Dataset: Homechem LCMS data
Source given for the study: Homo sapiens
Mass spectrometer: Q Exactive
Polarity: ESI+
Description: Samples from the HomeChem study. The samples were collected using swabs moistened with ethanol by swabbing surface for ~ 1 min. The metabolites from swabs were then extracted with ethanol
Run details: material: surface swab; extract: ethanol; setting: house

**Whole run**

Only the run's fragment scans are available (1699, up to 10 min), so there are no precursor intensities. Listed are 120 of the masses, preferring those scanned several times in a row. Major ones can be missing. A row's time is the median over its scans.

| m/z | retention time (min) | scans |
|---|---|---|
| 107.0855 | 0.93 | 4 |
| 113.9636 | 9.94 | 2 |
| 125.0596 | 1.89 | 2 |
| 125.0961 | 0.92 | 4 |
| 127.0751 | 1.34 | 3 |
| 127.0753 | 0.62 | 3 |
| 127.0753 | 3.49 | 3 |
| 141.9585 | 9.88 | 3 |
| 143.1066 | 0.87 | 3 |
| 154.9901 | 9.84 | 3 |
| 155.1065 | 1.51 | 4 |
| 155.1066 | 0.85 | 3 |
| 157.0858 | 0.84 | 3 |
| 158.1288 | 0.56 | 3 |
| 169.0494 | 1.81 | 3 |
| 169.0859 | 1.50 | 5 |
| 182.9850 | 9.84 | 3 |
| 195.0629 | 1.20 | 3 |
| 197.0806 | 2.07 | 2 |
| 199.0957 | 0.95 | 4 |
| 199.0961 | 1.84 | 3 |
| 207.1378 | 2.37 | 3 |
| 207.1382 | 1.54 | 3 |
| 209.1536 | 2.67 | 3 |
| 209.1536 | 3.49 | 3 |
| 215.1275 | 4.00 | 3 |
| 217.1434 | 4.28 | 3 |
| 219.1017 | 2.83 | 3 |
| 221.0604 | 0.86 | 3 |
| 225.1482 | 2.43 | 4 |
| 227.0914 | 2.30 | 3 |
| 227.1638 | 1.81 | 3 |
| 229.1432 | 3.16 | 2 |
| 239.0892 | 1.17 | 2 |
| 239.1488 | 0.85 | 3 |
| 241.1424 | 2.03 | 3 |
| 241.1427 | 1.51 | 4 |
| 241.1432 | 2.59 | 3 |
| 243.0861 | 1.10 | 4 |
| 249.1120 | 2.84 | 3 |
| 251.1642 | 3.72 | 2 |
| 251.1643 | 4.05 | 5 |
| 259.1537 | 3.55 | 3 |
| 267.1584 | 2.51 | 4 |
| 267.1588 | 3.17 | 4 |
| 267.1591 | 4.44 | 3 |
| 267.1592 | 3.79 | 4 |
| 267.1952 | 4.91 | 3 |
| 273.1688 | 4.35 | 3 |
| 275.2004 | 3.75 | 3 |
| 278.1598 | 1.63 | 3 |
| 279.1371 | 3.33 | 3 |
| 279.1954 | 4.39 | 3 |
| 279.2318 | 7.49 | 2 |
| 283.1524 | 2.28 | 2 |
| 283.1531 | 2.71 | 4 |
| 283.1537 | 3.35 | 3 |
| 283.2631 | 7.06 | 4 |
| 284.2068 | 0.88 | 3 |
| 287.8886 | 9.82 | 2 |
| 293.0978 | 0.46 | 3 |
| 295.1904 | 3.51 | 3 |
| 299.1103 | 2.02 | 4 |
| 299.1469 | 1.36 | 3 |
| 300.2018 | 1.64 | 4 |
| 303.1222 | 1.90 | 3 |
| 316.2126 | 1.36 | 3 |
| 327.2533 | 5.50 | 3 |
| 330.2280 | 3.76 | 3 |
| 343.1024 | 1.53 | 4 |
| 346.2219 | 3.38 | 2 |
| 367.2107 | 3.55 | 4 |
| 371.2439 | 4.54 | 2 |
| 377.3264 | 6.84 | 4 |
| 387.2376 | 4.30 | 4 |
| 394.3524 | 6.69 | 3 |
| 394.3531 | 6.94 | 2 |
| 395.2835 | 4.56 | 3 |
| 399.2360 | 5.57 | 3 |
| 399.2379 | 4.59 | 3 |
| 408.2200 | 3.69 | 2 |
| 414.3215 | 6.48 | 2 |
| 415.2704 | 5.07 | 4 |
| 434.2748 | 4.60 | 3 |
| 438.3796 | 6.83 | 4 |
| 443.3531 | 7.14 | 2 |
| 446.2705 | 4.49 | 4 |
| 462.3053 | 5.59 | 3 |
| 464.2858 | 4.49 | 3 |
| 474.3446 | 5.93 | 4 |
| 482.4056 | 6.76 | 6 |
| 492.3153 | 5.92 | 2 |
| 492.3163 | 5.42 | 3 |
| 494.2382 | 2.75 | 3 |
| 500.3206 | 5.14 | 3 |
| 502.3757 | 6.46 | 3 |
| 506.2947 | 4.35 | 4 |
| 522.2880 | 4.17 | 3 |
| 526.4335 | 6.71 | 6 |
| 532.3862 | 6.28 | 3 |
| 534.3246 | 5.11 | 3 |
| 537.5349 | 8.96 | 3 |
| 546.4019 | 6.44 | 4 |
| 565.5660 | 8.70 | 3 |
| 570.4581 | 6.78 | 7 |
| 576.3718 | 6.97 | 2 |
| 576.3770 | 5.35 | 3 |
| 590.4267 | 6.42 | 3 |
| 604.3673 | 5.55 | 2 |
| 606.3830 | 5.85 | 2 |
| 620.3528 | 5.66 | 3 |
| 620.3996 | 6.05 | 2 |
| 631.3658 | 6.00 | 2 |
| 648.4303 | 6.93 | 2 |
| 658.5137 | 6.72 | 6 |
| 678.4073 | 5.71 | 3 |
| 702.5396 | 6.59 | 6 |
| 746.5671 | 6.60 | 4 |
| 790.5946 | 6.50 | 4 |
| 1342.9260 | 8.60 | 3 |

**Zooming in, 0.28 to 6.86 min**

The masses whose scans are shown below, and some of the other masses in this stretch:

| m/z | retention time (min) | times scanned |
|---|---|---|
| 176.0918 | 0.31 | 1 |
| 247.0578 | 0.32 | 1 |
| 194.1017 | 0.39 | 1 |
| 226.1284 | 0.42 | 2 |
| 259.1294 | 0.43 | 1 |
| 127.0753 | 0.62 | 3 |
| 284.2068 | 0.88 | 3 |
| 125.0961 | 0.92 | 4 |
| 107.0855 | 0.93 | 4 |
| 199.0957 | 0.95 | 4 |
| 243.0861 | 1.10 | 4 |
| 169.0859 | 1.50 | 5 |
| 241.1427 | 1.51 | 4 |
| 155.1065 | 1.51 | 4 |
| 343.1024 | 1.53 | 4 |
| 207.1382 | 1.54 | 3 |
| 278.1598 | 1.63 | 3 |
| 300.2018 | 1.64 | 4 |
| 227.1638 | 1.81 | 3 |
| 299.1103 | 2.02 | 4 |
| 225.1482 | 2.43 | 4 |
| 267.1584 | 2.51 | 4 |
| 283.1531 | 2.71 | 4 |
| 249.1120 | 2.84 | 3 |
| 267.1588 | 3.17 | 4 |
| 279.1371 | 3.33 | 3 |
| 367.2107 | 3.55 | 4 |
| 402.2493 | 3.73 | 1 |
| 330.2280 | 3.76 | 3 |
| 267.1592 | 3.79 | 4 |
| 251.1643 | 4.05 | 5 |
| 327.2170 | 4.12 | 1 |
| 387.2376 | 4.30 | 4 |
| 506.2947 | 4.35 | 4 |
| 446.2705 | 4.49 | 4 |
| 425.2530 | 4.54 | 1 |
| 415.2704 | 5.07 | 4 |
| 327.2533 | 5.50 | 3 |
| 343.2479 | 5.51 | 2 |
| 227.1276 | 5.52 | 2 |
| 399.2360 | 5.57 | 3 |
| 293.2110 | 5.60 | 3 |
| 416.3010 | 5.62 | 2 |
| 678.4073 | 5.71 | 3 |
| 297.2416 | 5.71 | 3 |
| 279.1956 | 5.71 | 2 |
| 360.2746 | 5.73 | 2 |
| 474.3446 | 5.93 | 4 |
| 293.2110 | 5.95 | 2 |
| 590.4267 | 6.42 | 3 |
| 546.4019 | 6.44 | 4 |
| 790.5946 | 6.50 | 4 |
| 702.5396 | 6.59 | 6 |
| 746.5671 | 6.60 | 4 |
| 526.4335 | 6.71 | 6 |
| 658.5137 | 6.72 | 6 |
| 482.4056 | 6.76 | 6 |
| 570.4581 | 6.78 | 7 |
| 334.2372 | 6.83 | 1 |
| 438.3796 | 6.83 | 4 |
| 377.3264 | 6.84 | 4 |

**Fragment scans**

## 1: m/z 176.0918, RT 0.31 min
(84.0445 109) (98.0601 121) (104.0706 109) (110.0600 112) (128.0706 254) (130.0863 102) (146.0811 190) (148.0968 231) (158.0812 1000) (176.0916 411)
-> Tentative composition C7H14NO4+.
Peak formulas, by exact mass: 84.0445: C4H6NO+; 98.0601: C5H8NO+; 104.0706: C4H10NO2+; 110.0600: C6H8NO+; 128.0706: C6H10NO2+; 130.0863: C6H12NO2+; 146.0811: C6H12NO3+; 148.0968: C6H14NO3+; 158.0812: C7H12NO3+; 176.0916: C7H14NO4+ (precursor)

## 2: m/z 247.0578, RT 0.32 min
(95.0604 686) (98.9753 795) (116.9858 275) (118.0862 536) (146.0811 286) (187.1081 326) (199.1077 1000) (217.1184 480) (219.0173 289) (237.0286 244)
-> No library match. No confident formula. Small ions: 118.0862 C5H12NO2+, 95.0604 C5H7N2+.

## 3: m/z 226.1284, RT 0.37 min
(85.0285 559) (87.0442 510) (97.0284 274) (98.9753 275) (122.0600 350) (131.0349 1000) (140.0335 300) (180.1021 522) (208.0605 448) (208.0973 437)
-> Tentative composition C8H20NO6+. This ion alone may not settle the call.

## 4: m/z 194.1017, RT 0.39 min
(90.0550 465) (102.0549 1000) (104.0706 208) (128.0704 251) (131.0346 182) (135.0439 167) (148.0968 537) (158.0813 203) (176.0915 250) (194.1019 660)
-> Ion C7H16NO5+, likely [M+H]+ of C7H15NO5; structure open. Class: Carboxylic acids and derivatives.
Peak formulas, by exact mass: 90.0550: C3H8NO2+; 102.0549: C4H8NO2+; 104.0706: C4H10NO2+; 128.0704: C6H10NO2+; 131.0346: C5H7O4+; 148.0968: C6H14NO3+; 158.0813: C7H12NO3+; 176.0915: C7H14NO4+; 194.1019: C7H16NO5+ (precursor)

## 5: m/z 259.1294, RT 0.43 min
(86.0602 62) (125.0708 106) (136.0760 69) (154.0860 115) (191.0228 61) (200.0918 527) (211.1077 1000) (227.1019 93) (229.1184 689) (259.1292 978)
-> Tentative composition C11H19N2O5+.
Peak formulas, by exact mass: 86.0602: C4H8NO+; 125.0708: C6H9N2O+; 136.0760: C8H10NO+; 154.0860: C8H12NO2+; 200.0918: C9H14NO4+; 211.1077: C10H15N2O3+; 227.1019: C10H15N2O4+; 229.1184: C10H17N2O4+; 259.1292: C11H19N2O5+ (precursor)

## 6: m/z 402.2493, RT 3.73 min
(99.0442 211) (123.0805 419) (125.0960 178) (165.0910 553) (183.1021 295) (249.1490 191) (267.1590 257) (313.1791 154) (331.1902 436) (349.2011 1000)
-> Ion C20H36NO7+, likely [M+NH4]+ of C20H32O7; structure open.
Peak formulas, by exact mass: 99.0442: C5H7O2+; 165.0910: C10H13O2+; 183.1021: C10H15O3+; 267.1590: C15H23O4+; 313.1791: C20H25O3+; 331.1902: C20H27O4+; 349.2011: C20H29O5+

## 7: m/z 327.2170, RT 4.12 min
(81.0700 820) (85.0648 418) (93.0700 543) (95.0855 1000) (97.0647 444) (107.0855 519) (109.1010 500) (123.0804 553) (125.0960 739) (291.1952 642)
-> Level 3: related to the [M+H]+ ion of Acaranoic acid, CCCCCCCCCCC1CC(C(=O)O)C(C)C(=O)O1, with +CO (+27.9949 Da). 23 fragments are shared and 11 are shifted. Formula C18H30O5, [M+H]+. The formula is firmer than the structure.
Peak formulas, by exact mass: 81.0700: C6H9+; 85.0648: C5H9O+; 93.0700: C7H9+; 95.0855: C7H11+; 97.0647: C6H9O+; 107.0855: C8H11+; 109.1010: C8H13+; 291.1952: C18H27O3+

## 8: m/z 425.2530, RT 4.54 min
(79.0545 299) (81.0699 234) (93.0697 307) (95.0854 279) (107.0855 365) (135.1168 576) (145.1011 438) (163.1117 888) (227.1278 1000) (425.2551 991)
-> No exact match. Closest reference: FA 18:3;O2 ([M+H-H2O]+ 293.2111), shifted by +132.0423 (+C5H8O4). (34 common, 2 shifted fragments) That gives C23H37O7+. Treat the relationship as a lead only.
Peak formulas, by exact mass: 79.0545: C6H7+; 81.0699: C6H9+; 93.0697: C7H9+; 95.0854: C7H11+; 107.0855: C8H11+; 135.1168: C10H15+; 145.1011: C11H13+; 163.1117: C11H15O+; 227.1278: C12H19O4+; 425.2551: C23H37O7+ (precursor)

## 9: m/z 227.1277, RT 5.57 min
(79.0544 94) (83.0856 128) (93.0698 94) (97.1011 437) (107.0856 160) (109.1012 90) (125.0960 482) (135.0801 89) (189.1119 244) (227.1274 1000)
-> Composition C12H19O4+; not identified further. May be an in-source fragment.
Peak formulas, by exact mass: 79.0544: C6H7+; 83.0856: C6H11+; 93.0698: C7H9+; 97.1011: C7H13+; 107.0856: C8H11+; 109.1012: C8H13+; 189.1119: C9H17O4+; 227.1274: C12H19O4+ (precursor)

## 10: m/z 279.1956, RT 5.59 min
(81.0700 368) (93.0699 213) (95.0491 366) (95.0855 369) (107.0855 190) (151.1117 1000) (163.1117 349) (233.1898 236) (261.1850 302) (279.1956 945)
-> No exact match. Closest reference: FA 18:3;O2 ([M+H-H2O]+ 293.2111), shifted by -14.0157 (-CH2). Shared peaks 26, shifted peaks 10. That gives C17H27O3+. The formula is firmer than the structure.
Peak formulas, by exact mass: 81.0700: C6H9+; 93.0699: C7H9+; 95.0491: C6H7O+; 95.0855: C7H11+; 107.0855: C8H11+; 151.1117: C10H15O+; 163.1117: C11H15O+; 261.1850: C17H25O2+; 279.1956: C17H27O3+ (precursor)

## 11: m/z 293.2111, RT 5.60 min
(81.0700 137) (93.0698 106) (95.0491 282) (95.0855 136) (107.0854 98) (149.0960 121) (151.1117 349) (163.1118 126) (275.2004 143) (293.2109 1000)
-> Composition C18H29O3+; not identified further.
Peak formulas, by exact mass: 81.0700: C6H9+; 93.0698: C7H9+; 95.0491: C6H7O+; 95.0855: C7H11+; 107.0854: C8H11+; 149.0960: C10H13O+; 151.1117: C10H15O+; 163.1118: C11H15O+; 275.2004: C18H27O2+; 293.2109: C18H29O3+ (precursor)

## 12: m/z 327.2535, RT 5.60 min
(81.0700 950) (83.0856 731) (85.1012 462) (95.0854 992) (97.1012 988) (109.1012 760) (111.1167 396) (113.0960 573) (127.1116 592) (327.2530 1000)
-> Composition C19H35O4+; not identified further.
Peak formulas, by exact mass: 81.0700: C6H9+; 83.0856: C6H11+; 85.1012: C6H13+; 95.0854: C7H11+; 97.1012: C7H13+; 109.1012: C8H13+; 111.1167: C8H15+; 113.0960: C7H13O+; 127.1116: C8H15O+; 327.2530: C19H35O4+ (precursor)

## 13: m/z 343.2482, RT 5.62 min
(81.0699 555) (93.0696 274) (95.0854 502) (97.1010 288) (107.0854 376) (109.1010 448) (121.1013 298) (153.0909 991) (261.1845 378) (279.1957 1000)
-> Ion C19H35O5+, likely [M+H]+ of C19H34O5; structure open. Class: Fatty Acyls.
Peak formulas, by exact mass: 81.0699: C6H9+; 93.0696: C7H9+; 95.0854: C7H11+; 97.1010: C7H13+; 107.0854: C8H11+; 109.1010: C8H13+; 153.0909: C9H13O2+; 261.1845: C17H25O2+; 279.1957: C17H27O3+

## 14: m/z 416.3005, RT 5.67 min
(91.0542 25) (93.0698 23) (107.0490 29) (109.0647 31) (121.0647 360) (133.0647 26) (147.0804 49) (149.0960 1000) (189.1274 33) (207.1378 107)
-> Tentative composition C22H42NO6+.
Peak formulas, by exact mass: 121.0647: C8H9O+; 147.0804: C10H11O+; 149.0960: C10H13O+; 207.1378: C13H19O2+

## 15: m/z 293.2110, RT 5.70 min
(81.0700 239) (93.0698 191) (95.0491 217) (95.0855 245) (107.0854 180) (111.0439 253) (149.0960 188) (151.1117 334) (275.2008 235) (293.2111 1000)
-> Composition C18H29O3+; not identified further.
Peak formulas, by exact mass: 81.0700: C6H9+; 93.0698: C7H9+; 95.0491: C6H7O+; 95.0855: C7H11+; 107.0854: C8H11+; 111.0439: C6H7O2+; 149.0960: C10H13O+; 151.1117: C10H15O+; 275.2008: C18H27O2+; 293.2111: C18H29O3+ (precursor)

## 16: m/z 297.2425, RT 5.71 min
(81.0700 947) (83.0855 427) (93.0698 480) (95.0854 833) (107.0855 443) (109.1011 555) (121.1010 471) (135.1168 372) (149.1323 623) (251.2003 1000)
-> Composition C18H33O3+; not identified further.
Peak formulas, by exact mass: 81.0700: C6H9+; 83.0855: C6H11+; 93.0698: C7H9+; 95.0854: C7H11+; 107.0855: C8H11+; 109.1011: C8H13+; 135.1168: C10H15+; 149.1323: C11H17+; 251.2003: C16H27O2+

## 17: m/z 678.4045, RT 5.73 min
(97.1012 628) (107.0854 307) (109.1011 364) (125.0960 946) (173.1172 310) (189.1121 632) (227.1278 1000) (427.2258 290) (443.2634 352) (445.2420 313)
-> Ion C33H60NO13+, likely [M+NH4]+ of C33H56O13; structure open.
Peak formulas, by exact mass: 97.1012: C7H13+; 107.0854: C8H11+; 109.1011: C8H13+; 173.1172: C9H17O3+; 189.1121: C9H17O4+; 227.1278: C12H19O4+; 443.2634: C23H39O8+; 445.2420: C22H37O9+

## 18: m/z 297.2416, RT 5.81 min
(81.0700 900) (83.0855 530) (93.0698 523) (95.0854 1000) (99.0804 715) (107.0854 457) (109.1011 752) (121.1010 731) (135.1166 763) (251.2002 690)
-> Composition C18H33O3+; not identified further.
Peak formulas, by exact mass: 81.0700: C6H9+; 83.0855: C6H11+; 93.0698: C7H9+; 95.0854: C7H11+; 99.0804: C6H11O+; 107.0854: C8H11+; 109.1011: C8H13+; 135.1166: C10H15+; 251.2002: C16H27O2+

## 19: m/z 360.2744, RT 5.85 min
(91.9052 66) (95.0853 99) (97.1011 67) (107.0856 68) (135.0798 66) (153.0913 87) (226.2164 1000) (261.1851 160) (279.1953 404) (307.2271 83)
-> Composition C19H38NO5+; not identified further.
Peak formulas, by exact mass: 95.0853: C7H11+; 97.1011: C7H13+; 107.0856: C8H11+; 153.0913: C9H13O2+; 226.2164: C14H28NO+; 261.1851: C17H25O2+; 279.1953: C17H27O3+; 307.2271: C19H31O3+

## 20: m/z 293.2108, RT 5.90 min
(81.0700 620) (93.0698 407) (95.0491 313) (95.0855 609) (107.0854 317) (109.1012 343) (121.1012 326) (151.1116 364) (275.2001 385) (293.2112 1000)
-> Composition C18H29O3+; not identified further.
Peak formulas, by exact mass: 81.0700: C6H9+; 93.0698: C7H9+; 95.0491: C6H7O+; 95.0855: C7H11+; 107.0854: C8H11+; 109.1012: C8H13+; 151.1116: C10H15O+; 275.2001: C18H27O2+; 293.2112: C18H29O3+ (precursor)

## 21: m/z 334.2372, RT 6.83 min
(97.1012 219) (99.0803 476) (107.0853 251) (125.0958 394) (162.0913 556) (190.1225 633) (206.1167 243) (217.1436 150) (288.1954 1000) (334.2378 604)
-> Composition C20H32NO3+; not identified further.
Peak formulas, by exact mass: 97.1012: C7H13+; 99.0803: C6H11O+; 107.0853: C8H11+; 162.0913: C10H12NO+; 190.1225: C12H16NO+; 206.1167: C12H16NO2+; 288.1954: C18H26NO2+; 334.2378: C20H32NO3+ (precursor)

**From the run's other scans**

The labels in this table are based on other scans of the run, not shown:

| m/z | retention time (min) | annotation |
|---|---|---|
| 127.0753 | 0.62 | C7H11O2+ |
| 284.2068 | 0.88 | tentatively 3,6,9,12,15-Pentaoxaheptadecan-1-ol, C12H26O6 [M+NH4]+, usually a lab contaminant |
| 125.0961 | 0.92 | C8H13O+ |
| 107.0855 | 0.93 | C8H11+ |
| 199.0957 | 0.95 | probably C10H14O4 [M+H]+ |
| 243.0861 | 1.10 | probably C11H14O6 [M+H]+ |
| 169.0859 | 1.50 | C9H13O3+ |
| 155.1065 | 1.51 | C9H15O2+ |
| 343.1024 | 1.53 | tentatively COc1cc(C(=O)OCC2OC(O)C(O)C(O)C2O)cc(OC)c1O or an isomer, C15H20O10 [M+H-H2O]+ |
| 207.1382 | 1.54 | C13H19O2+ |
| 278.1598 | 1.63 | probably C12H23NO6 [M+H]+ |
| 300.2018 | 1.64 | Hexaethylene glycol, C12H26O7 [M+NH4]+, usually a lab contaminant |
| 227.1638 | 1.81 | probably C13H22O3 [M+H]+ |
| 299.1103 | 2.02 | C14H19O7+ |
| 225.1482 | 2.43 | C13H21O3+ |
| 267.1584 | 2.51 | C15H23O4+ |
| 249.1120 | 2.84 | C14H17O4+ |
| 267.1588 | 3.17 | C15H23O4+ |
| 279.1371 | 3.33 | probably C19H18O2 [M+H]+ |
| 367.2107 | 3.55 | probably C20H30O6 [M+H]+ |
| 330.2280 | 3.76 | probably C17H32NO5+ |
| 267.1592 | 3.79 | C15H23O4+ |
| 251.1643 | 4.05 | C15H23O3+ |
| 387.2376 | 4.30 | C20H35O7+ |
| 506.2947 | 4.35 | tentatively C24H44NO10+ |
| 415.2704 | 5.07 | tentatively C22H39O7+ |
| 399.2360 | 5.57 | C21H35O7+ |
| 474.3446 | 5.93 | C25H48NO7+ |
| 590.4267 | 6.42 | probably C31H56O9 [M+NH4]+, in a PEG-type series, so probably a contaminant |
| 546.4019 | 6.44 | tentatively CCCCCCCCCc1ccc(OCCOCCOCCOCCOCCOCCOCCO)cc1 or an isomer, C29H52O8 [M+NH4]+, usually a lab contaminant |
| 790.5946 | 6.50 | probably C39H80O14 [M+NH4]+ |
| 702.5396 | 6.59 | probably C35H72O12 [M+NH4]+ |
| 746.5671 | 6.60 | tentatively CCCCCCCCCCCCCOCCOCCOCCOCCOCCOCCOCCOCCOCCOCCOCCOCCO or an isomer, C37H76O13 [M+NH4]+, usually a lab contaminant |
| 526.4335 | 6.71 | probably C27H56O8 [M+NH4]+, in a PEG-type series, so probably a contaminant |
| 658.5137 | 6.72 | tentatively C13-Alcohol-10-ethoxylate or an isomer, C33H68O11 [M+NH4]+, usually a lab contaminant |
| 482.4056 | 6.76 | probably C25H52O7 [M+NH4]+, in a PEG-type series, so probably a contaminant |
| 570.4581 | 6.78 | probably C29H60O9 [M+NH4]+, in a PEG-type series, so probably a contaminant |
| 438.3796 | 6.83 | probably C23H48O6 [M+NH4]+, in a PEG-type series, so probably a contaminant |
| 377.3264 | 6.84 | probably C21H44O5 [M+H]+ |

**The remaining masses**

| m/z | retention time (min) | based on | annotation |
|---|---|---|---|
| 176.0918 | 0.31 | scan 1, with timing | probably [M+H-H2O]+ of the molecule that gives 194.1017 (C7H15NO5) |
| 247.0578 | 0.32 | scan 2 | no label |
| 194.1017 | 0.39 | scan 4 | probably C7H15NO5 [M+H]+ |
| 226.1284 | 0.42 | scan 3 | tentatively C8H20NO6+ |
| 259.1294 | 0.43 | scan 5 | tentatively C11H19N2O5+ |
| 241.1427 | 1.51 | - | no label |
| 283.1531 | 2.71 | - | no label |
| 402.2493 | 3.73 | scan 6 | probably C20H32O7 [M+NH4]+ |
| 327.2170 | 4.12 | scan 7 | probably C18H30O5 [M+H]+ |
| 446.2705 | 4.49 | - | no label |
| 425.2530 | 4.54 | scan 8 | C23H37O7+ |
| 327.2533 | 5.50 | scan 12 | C19H35O4+ |
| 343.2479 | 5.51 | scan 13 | probably C19H34O5 [M+H]+ |
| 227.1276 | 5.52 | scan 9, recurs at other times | C12H19O4+ (perhaps background, or a peak's tail) |
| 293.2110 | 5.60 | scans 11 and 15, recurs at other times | C18H29O3+ (perhaps background, or a peak's tail) |
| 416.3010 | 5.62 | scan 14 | tentatively C22H42NO6+ |
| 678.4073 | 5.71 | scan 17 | probably C33H56O13 [M+NH4]+ |
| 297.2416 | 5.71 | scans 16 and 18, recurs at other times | C18H33O3+ (perhaps background, or a peak's tail) |
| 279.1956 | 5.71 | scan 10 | C17H27O3+ |
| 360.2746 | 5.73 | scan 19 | C19H38NO5+ |
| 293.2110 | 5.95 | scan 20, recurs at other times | C18H29O3+ (perhaps background, or a peak's tail) |
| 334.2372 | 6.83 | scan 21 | C20H32NO3+ |

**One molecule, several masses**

- At 0.39 min, 2 masses probably come from one molecule, C7H15NO5: 194.1017 [M+H]+ and 176.0918 [M+H-H2O]+.